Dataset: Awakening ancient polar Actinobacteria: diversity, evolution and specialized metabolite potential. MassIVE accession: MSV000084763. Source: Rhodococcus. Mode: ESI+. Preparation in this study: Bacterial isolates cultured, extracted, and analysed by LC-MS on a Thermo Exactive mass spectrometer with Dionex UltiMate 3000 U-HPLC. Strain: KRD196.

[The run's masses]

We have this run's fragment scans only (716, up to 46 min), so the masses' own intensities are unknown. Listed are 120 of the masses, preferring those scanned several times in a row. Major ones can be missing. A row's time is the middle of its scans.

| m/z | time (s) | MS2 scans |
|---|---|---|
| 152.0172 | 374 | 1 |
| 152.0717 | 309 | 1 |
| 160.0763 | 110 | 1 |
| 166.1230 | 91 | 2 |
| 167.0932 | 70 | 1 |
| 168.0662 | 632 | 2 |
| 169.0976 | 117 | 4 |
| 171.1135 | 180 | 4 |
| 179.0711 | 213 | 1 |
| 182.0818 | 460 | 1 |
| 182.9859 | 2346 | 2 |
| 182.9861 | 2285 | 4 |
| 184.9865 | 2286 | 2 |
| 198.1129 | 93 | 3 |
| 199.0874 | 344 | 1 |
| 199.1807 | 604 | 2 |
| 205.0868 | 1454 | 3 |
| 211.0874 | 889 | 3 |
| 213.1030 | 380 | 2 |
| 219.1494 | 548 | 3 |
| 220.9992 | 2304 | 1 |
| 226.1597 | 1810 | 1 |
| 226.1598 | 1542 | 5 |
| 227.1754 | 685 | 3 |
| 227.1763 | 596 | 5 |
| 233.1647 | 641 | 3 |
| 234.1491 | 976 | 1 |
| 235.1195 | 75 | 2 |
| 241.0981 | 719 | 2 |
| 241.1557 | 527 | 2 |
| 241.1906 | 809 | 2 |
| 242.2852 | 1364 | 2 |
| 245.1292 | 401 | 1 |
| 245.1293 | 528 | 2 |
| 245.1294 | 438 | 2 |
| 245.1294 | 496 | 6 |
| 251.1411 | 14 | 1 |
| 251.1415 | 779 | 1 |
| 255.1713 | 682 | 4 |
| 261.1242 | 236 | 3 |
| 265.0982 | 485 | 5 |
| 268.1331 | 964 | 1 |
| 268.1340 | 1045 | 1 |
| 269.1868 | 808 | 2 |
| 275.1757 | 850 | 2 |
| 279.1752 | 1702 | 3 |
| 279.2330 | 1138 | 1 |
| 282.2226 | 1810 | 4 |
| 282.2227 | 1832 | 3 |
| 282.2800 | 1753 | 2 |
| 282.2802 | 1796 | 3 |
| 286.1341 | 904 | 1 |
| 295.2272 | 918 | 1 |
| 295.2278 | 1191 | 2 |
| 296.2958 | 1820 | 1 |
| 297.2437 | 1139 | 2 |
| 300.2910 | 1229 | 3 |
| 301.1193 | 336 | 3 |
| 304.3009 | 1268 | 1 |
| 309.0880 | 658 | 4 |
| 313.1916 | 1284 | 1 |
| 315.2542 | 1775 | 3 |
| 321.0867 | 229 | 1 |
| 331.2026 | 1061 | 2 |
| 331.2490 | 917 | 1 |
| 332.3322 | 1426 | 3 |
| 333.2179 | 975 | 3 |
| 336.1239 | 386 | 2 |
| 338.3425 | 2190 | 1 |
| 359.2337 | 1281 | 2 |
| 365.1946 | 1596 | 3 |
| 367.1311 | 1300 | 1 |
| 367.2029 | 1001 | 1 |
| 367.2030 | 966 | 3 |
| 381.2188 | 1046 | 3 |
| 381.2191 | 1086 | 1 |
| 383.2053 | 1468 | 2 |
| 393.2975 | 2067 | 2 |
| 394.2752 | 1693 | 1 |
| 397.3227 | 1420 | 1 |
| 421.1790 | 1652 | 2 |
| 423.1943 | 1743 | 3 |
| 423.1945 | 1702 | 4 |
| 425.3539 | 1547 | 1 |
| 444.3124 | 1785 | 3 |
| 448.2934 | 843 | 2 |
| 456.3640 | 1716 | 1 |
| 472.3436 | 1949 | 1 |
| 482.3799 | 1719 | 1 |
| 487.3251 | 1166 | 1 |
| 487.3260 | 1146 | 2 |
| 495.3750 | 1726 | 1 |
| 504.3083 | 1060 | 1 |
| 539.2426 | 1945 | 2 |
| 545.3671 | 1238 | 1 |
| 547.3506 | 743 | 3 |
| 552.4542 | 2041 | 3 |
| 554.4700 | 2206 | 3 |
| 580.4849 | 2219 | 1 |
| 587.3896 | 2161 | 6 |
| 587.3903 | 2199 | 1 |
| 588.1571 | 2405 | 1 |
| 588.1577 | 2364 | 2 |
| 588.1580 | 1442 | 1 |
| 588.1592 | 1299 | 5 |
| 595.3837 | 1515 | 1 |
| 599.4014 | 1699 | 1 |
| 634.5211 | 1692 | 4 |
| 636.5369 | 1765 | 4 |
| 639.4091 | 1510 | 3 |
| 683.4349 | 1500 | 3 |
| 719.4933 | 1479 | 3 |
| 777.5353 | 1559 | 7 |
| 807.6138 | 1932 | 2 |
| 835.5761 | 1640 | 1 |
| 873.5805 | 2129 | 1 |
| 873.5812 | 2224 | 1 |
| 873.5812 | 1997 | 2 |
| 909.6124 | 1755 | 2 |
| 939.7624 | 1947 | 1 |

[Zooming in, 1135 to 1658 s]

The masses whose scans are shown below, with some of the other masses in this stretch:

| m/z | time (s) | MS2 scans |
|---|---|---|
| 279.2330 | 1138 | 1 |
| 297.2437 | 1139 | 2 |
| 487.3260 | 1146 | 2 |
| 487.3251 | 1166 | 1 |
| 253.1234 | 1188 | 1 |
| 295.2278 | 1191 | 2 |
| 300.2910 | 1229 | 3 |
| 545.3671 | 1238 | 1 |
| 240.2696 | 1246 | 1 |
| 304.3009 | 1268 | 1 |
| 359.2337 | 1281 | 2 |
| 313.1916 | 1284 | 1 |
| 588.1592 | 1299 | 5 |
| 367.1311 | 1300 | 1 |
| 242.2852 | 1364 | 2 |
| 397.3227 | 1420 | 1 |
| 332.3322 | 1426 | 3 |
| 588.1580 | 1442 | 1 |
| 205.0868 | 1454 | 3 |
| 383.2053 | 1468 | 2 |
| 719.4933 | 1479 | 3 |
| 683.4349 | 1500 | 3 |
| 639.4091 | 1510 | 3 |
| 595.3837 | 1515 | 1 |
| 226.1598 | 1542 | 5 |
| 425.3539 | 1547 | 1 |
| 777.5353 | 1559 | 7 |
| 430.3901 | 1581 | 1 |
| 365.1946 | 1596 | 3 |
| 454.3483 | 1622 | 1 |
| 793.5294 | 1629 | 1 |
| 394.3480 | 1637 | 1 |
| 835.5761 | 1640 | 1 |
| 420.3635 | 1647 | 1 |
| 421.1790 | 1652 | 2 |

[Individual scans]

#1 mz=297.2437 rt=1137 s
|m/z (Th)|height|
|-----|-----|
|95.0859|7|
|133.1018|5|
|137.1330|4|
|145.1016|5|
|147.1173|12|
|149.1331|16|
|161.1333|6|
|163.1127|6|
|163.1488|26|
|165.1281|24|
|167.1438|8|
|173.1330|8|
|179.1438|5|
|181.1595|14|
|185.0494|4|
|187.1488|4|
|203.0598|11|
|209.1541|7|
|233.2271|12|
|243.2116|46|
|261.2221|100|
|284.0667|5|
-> The ion is C18H33O3+.
Fragment ions: 95.0859 C7H11+ | 133.1018 C10H13+ | 137.1330 C10H17+ | 145.1016 C11H13+ | 147.1173 C11H15+ | 149.1331 C11H17+ | 161.1333 C12H17+ | 163.1127 C11H15O+ | 163.1488 C12H19+ | 165.1281 C11H17O+ | 167.1438 C11H19O+ | 179.1438 C12H19O+ | 181.1595 C12H21O+ | 209.1541 C13H21O2+ | 233.2271 C17H29+ | 243.2116 C18H27+ | 261.2221 C18H29O+

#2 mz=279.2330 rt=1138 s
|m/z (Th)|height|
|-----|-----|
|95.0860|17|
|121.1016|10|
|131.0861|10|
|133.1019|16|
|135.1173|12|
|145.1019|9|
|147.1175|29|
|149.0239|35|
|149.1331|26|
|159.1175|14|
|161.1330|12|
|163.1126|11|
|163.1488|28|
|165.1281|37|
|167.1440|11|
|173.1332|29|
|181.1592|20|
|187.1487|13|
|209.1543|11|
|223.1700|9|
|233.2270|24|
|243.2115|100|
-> The ion is C18H31O2+.
Fragment ions: 95.0860 C7H11+ | 121.1016 C9H13+ | 131.0861 C10H11+ | 133.1019 C10H13+ | 135.1173 C10H15+ | 145.1019 C11H13+ | 147.1175 C11H15+ | 149.1331 C11H17+ | 161.1330 C12H17+ | 163.1126 C11H15O+ | 163.1488 C12H19+ | 165.1281 C11H17O+ | 167.1440 C11H19O+ | 181.1592 C12H21O+ | 209.1543 C13H21O2+ | 223.1700 C14H23O2+ | 233.2270 C17H29+ | 243.2115 C18H27+

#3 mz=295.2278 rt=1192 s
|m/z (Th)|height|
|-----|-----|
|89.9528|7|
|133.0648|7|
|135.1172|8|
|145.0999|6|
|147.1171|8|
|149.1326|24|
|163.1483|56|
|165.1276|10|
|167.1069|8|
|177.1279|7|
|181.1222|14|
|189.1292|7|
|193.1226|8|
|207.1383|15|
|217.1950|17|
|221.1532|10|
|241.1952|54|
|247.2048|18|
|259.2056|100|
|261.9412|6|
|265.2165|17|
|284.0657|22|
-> A weak lead: FA 18:3;O, C18H30O3, [M+H]+.
Fragment ions: 133.0648 C9H9O+ | 135.1172 C10H15+ | 147.1171 C11H15+ | 149.1326 C11H17+ | 163.1483 C12H19+ | 165.1276 C11H17O+ | 167.1069 C10H15O2+ | 177.1279 C12H17O+ | 181.1222 C11H17O2+ | 193.1226 C12H17O2+ | 207.1383 C13H19O2+ | 217.1950 C16H25+ | 221.1532 C14H21O2+ | 241.1952 C18H25+ | 259.2056 C18H27O+ | 265.2165 C17H29O2+

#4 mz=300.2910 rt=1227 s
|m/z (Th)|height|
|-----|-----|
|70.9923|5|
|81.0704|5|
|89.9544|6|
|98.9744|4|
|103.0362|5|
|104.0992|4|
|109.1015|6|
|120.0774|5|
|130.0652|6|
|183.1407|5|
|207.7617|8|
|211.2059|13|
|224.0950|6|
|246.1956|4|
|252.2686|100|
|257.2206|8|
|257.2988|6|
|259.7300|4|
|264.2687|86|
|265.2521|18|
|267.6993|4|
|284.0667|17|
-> Likely formula C18H37NO2 ([M+H]+, ion C18H38NO2+).
Fragment ions: 81.0704 C6H9+ | 109.1015 C8H13+ | 211.2059 C14H27O+ | 252.2686 C17H34N+ | 264.2687 C18H34N+ | 265.2521 C18H33O+

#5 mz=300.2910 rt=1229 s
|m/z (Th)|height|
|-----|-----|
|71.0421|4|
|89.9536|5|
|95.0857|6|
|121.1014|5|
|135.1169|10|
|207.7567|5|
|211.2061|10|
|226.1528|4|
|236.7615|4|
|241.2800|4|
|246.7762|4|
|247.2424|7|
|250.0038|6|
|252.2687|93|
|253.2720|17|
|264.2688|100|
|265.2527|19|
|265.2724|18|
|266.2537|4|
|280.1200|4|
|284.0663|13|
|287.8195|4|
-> Likely formula C18H37NO2 ([M+H]+, ion C18H38NO2+).
Fragment ions: 95.0857 C7H11+ | 121.1014 C9H13+ | 135.1169 C10H15+ | 211.2061 C14H27O+ | 247.2424 C18H31+ | 252.2687 C17H34N+ | 264.2688 C18H34N+ | 265.2527 C18H33O+

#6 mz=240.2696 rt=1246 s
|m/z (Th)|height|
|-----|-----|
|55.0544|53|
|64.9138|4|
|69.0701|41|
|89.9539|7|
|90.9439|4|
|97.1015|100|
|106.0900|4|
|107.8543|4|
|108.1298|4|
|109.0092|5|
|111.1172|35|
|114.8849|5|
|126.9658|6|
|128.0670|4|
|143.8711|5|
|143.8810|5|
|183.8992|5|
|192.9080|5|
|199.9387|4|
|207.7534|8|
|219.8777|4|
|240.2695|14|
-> The ion is C16H34N+.
Fragment ions: 55.0544 C4H7+ | 69.0701 C5H9+ | 97.1015 C7H13+ | 111.1172 C8H15+ | 240.2695 C16H34N+ (precursor)

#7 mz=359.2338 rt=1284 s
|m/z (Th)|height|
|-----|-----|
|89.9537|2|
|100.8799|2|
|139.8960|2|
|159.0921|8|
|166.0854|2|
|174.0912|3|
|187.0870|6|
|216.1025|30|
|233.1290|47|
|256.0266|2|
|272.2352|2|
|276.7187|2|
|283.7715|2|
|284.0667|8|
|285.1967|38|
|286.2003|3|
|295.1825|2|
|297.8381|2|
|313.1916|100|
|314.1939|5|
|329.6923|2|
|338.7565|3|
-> Tentatively ethyl (2S)-3-(1H-indol-3-yl)-2-(octanoylamino)propanoate, CCCCCCCC(=O)NC(Cc1c[nH]c2ccccc12)C(=O)OCC (C21H30N2O3, [M+H]+). Class: Carboxylic acids and derivatives.
Possible structures for C21H30N2O3 [M+H]+ (probability): ethyl (2S)-3-(1H-indol-3-yl)-2-(octanoylamino)propanoate, CCCCCCCC(=O)NC(Cc1c[nH]c2ccccc12)C(=O)OCC 0.58 | other 0.42
Fragment ions: 159.0921 C10H11N2+ | 187.0870 C11H11N2O+ | 216.1025 C13H14NO2+ | 233.1290 C13H17N2O2+ | 285.1967 C18H25N2O+ | 313.1916 C19H25N2O2+

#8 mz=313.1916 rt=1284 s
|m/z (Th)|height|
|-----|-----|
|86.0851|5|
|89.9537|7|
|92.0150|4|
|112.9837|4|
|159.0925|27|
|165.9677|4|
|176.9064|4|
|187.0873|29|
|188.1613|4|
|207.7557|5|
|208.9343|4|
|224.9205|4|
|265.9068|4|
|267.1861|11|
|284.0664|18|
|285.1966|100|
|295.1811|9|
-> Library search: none. Tentative formulas, best first: C19H25N2O2+ 0.85. The first would be C19H24N2O2 as [M+H]+. Under C19H25N2O2+: fragment formulas: 295.1811 C19H23N2O+, 285.1966 C18H25N2O+, 267.1861 C18H23N2+, 187.0873 C11H11N2O+, 159.0925 C10H11N2+. Losses from the precursor: CO to 285.1966, CH2O2 to 267.1861.

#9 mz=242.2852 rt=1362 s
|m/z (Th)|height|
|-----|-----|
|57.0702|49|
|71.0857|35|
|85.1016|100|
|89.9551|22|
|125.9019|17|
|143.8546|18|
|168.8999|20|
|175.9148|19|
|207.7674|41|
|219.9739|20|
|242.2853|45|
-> The ion is C16H36N+. Class: Organonitrogen compounds.
Fragment ions: 57.0702 C4H9+ | 71.0857 C5H11+ | 85.1016 C6H13+ | 242.2853 C16H36N+ (precursor)

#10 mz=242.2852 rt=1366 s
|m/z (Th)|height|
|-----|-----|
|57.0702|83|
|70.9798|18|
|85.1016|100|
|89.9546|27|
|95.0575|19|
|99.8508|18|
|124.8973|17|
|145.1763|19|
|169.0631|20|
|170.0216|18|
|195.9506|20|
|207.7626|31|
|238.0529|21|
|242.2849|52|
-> The ion is C16H36N+.

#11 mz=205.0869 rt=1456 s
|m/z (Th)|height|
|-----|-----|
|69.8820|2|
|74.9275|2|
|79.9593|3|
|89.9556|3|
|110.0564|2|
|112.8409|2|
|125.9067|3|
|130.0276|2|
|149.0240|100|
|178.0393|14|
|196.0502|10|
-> Tentatively Monobutyl phthalate, CCCCOC(=O)c1ccccc1C(=O)O (C12H14O4, [M+H-H2O]+). Class: Benzene and substituted derivatives.
Possible structures for C12H14O4 [M+H-H2O]+ (probability): Monobutyl phthalate, CCCCOC(=O)c1ccccc1C(=O)O 0.51 | Diethyl phthalate, CCOC(=O)c1ccccc1C(=O)OCC 0.10 | other 0.39
Fragment ions: 149.0240 C8H5O3+

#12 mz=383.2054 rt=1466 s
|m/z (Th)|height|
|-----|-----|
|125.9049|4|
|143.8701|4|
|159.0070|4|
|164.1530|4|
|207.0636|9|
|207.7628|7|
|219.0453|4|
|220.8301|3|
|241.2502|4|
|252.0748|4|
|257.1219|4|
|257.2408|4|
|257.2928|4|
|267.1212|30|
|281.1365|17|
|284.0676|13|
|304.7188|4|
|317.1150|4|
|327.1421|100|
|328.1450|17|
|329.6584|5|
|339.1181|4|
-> Tentatively Tributyl citrate, CCCCOC(=O)CC(O)(CC(=O)OCCCC)C(=O)OCCCC (C18H32O7, [M+Na]+). This scan alone may not settle the call.
Possible structures for C18H32O7 [M+Na]+ (probability): Tributyl citrate, CCCCOC(=O)CC(O)(CC(=O)OCCCC)C(=O)OCCCC 0.57 | C#CCOCCOCCOCCOCCOCCC(=O)OC(C)(C)C 0.08 | tris(2-methylpropyl) 2-hydroxypropane-1,2,3-tricarboxylate, CC(C)COC(=O)CC(O)(CC(=O)OCC(C)C)C(=O)OCC(C)C 0.03 | other 0.32
Fragment ions: 207.0636 C9H12NaO4+ | 267.1212 C12H20NaO5+ | 281.1365 C13H22NaO5+ | 327.1421 C14H24NaO7+

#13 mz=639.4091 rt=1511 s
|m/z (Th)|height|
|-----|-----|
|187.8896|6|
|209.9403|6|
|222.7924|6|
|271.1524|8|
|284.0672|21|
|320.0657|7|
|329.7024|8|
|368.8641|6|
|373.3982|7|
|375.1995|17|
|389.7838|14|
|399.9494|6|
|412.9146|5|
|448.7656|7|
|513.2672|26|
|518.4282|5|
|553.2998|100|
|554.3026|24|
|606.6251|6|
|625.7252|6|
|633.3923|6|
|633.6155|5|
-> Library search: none. Tentative formulas, best first: C39H59O5S+ 0.08.

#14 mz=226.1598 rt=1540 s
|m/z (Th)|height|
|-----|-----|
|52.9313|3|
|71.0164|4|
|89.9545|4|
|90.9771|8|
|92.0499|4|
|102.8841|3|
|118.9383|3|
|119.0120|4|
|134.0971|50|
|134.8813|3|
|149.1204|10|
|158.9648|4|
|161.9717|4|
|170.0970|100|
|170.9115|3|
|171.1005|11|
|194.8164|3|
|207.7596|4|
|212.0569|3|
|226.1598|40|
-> The ion is C16H20N+. This scan alone may not settle the call.
Fragment ions: 92.0499 C6H6N+ | 134.0971 C9H12N+ | 149.1204 C10H15N+• | 170.0970 C12H12N+ | 226.1598 C16H20N+ (precursor)

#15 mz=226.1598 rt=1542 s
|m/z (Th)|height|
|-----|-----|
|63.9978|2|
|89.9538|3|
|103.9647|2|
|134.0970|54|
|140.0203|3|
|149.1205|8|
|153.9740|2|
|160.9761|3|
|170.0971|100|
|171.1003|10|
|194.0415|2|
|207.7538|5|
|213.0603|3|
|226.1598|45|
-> The ion is C16H20N+. Class: Benzene and substituted derivatives.
Fragment ions: 134.0970 C9H12N+ | 170.0971 C12H12N+ | 226.1598 C16H20N+ (precursor)

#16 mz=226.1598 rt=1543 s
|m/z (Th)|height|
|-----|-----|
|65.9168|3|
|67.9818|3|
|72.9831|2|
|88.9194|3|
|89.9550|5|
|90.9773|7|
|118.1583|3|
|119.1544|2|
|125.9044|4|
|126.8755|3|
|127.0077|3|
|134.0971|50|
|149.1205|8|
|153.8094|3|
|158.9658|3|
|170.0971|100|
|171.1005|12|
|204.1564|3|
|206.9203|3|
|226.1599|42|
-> The ion is C16H20N+. This scan alone may not settle the call.
Fragment ions: 134.0971 C9H12N+ | 170.0971 C12H12N+ | 226.1599 C16H20N+ (precursor)

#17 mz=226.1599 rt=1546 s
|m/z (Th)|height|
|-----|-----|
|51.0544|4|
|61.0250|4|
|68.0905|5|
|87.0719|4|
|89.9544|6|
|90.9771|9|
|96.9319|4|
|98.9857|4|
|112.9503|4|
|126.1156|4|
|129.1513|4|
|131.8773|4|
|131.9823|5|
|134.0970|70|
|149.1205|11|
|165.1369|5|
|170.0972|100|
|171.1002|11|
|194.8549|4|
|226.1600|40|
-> The ion is C16H20N+. This scan alone may not settle the call.
Fragment ions: 134.0970 C9H12N+ | 149.1205 C10H15N+• | 170.0972 C12H12N+ | 226.1600 C16H20N+ (precursor)

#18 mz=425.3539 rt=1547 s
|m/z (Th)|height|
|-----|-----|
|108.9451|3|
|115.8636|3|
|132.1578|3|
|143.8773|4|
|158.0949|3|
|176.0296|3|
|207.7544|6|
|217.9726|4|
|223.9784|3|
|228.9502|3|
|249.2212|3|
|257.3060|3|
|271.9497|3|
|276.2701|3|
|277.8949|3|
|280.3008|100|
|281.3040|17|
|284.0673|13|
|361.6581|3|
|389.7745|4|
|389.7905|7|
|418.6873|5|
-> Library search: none. Tentative formulas, best first: C28H45N2O+ 0.10.

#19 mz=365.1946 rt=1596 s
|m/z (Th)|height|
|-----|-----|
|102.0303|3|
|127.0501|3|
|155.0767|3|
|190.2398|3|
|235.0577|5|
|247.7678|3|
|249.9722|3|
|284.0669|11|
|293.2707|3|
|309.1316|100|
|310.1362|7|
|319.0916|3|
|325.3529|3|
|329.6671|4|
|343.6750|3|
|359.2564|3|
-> Best ion formula, uncertain: C18H30NaO6+. This scan alone may not settle the call.
Fragment ions: 235.0577 C10H12NaO5+ | 309.1316 C14H22NaO6+

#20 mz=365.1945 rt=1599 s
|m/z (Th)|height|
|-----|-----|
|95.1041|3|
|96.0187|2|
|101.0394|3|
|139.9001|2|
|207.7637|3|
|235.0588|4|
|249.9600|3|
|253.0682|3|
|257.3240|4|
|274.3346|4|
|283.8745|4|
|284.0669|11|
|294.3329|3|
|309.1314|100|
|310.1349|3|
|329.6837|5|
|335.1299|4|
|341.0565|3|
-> Likely formula C18H30O6 ([M+Na]+, ion C18H30NaO6+).
Possible structures for C18H30O6 [M+Na]+ (probability): tributyl (Z)-prop-1-ene-1,2,3-tricarboxylate, CCCCOC(=O)C=C(CC(=O)OCCCC)C(=O)OCCCC 0.32 | tris(2-methylpropyl) (E)-prop-1-ene-1,2,3-tricarboxylate, CC(C)COC(=O)C=C(CC(=O)OCC(C)C)C(=O)OCC(C)C 0.08 | tributyl cyclopropane-1,2,3-tricarboxylate, CCCCOC(=O)C1C(C(=O)OCCCC)C1C(=O)OCCCC 0.07 | tris(2-methylpropyl) cyclopropane-1,2,3-tricarboxylate, CC(C)COC(=O)C1C(C(=O)OCC(C)C)C1C(=O)OCC(C)C 0.03 | other 0.50
Fragment ions: 309.1314 C14H22NaO6+

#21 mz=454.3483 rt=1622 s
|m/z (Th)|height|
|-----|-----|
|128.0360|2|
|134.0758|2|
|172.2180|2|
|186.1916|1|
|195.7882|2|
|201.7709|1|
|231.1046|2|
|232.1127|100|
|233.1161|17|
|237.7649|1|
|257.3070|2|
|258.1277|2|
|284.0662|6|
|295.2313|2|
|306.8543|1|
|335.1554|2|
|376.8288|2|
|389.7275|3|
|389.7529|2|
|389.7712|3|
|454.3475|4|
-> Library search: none. Tentative formulas, best first: C33H44N+ 0.40.

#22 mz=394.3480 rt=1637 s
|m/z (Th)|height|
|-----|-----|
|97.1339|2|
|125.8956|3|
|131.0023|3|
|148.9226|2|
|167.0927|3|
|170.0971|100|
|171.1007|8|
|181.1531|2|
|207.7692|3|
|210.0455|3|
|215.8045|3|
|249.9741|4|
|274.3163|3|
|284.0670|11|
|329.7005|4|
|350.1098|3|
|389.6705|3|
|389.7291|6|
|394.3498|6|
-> Best ion formula, uncertain: C28H44N+.
Fragment ions: 170.0971 C12H12N+ | 394.3498 C28H44N+ (precursor)

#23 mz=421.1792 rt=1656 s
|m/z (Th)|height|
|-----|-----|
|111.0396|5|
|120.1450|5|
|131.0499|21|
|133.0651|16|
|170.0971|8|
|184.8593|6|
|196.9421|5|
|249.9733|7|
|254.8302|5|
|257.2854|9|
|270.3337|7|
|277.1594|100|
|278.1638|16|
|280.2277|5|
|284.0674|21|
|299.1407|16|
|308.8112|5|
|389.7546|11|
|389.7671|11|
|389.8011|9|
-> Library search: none. Tentative formulas, best first: C22H30O6P+ 0.44.

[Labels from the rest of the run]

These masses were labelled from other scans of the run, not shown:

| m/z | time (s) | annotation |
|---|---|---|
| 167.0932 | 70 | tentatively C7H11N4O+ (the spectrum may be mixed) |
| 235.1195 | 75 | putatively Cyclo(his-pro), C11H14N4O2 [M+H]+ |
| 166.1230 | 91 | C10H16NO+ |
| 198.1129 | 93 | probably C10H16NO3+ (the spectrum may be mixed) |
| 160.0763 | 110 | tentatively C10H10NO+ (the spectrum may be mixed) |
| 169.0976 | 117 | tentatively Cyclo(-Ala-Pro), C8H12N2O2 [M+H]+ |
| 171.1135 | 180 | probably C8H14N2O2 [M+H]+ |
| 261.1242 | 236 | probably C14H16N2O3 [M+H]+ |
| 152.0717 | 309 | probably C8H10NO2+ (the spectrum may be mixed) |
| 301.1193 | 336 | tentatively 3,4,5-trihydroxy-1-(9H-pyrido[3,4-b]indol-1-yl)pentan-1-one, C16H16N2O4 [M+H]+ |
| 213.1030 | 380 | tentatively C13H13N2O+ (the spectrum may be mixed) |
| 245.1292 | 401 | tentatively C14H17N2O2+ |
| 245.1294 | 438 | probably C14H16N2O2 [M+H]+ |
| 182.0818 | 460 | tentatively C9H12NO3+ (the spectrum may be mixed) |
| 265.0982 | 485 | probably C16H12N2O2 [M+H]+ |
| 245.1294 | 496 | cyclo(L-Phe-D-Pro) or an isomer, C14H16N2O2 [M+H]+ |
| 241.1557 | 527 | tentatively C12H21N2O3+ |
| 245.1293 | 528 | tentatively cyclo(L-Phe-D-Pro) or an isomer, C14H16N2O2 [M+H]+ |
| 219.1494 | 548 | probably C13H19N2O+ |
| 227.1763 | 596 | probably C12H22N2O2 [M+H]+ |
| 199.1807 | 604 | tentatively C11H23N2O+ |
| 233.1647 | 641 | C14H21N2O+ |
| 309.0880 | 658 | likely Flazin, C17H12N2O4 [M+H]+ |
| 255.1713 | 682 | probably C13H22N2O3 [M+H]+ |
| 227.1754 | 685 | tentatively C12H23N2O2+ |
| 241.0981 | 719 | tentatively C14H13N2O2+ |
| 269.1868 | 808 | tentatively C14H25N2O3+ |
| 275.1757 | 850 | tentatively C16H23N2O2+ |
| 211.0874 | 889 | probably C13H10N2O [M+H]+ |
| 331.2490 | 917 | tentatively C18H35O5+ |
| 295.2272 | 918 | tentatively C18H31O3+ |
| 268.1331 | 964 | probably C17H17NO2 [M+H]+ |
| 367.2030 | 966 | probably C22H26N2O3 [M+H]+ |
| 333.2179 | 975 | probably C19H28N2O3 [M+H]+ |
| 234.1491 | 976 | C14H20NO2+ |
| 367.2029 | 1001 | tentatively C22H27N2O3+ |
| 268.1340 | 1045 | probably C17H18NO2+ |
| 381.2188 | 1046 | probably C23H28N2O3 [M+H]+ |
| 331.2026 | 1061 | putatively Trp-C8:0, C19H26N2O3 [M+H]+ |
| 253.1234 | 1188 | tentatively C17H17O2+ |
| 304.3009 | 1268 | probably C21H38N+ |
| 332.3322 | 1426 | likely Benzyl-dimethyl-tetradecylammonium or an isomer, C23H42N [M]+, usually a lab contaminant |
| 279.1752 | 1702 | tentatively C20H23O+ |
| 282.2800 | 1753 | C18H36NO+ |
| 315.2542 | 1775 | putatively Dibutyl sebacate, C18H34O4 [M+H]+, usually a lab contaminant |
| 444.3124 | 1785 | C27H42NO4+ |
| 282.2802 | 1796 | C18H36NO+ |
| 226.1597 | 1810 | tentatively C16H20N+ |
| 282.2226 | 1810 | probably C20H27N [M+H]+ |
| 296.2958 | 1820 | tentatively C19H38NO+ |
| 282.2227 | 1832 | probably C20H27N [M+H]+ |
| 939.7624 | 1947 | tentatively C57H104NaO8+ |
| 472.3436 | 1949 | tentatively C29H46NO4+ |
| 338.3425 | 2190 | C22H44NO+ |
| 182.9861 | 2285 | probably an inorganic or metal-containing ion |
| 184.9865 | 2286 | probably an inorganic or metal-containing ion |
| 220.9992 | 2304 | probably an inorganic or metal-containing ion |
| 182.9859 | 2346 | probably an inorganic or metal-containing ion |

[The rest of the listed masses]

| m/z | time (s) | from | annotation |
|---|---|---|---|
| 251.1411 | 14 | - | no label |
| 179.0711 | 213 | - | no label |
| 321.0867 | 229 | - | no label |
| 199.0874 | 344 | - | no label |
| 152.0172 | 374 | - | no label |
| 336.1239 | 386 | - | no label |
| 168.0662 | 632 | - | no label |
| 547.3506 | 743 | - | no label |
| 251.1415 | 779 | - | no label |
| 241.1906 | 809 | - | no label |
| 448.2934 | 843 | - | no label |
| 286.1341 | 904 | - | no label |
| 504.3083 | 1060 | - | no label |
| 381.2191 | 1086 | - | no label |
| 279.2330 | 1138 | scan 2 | C18H31O2+ |
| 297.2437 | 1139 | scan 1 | C18H33O3+ |
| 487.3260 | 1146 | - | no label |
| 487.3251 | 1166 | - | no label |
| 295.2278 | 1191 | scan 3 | tentatively FA 18:3;O, C18H30O3 [M+H]+ |
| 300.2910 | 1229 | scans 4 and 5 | probably C18H37NO2 [M+H]+ |
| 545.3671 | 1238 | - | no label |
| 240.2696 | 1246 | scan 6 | C16H34N+ |
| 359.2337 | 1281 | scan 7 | tentatively ethyl (2S)-3-(1H-indol-3-yl)-2-(octanoylamino)propanoate, C21H30N2O3 [M+H]+ |
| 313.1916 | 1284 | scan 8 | no label |
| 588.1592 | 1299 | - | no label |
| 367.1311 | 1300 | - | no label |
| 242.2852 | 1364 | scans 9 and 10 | C16H36N+ |
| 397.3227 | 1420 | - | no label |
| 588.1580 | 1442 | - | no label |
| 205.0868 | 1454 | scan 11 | tentatively Monobutyl phthalate, C12H14O4 [M+H-H2O]+, usually a lab contaminant |
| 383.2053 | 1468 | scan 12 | tentatively Tributyl citrate, C18H32O7 [M+Na]+, usually a lab contaminant |
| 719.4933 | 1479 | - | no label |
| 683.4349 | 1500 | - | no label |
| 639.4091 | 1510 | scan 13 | no label |
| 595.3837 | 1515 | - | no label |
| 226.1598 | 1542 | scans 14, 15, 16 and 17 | probably C16H20N+ |
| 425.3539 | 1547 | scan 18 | no label |
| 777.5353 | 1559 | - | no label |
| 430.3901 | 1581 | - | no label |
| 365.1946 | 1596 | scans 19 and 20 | probably C18H30O6 [M+Na]+ |
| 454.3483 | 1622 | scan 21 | no label |
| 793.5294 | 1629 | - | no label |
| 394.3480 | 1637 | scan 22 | tentatively C28H44N+ |
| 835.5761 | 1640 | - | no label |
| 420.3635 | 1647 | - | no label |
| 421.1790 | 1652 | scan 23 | no label |
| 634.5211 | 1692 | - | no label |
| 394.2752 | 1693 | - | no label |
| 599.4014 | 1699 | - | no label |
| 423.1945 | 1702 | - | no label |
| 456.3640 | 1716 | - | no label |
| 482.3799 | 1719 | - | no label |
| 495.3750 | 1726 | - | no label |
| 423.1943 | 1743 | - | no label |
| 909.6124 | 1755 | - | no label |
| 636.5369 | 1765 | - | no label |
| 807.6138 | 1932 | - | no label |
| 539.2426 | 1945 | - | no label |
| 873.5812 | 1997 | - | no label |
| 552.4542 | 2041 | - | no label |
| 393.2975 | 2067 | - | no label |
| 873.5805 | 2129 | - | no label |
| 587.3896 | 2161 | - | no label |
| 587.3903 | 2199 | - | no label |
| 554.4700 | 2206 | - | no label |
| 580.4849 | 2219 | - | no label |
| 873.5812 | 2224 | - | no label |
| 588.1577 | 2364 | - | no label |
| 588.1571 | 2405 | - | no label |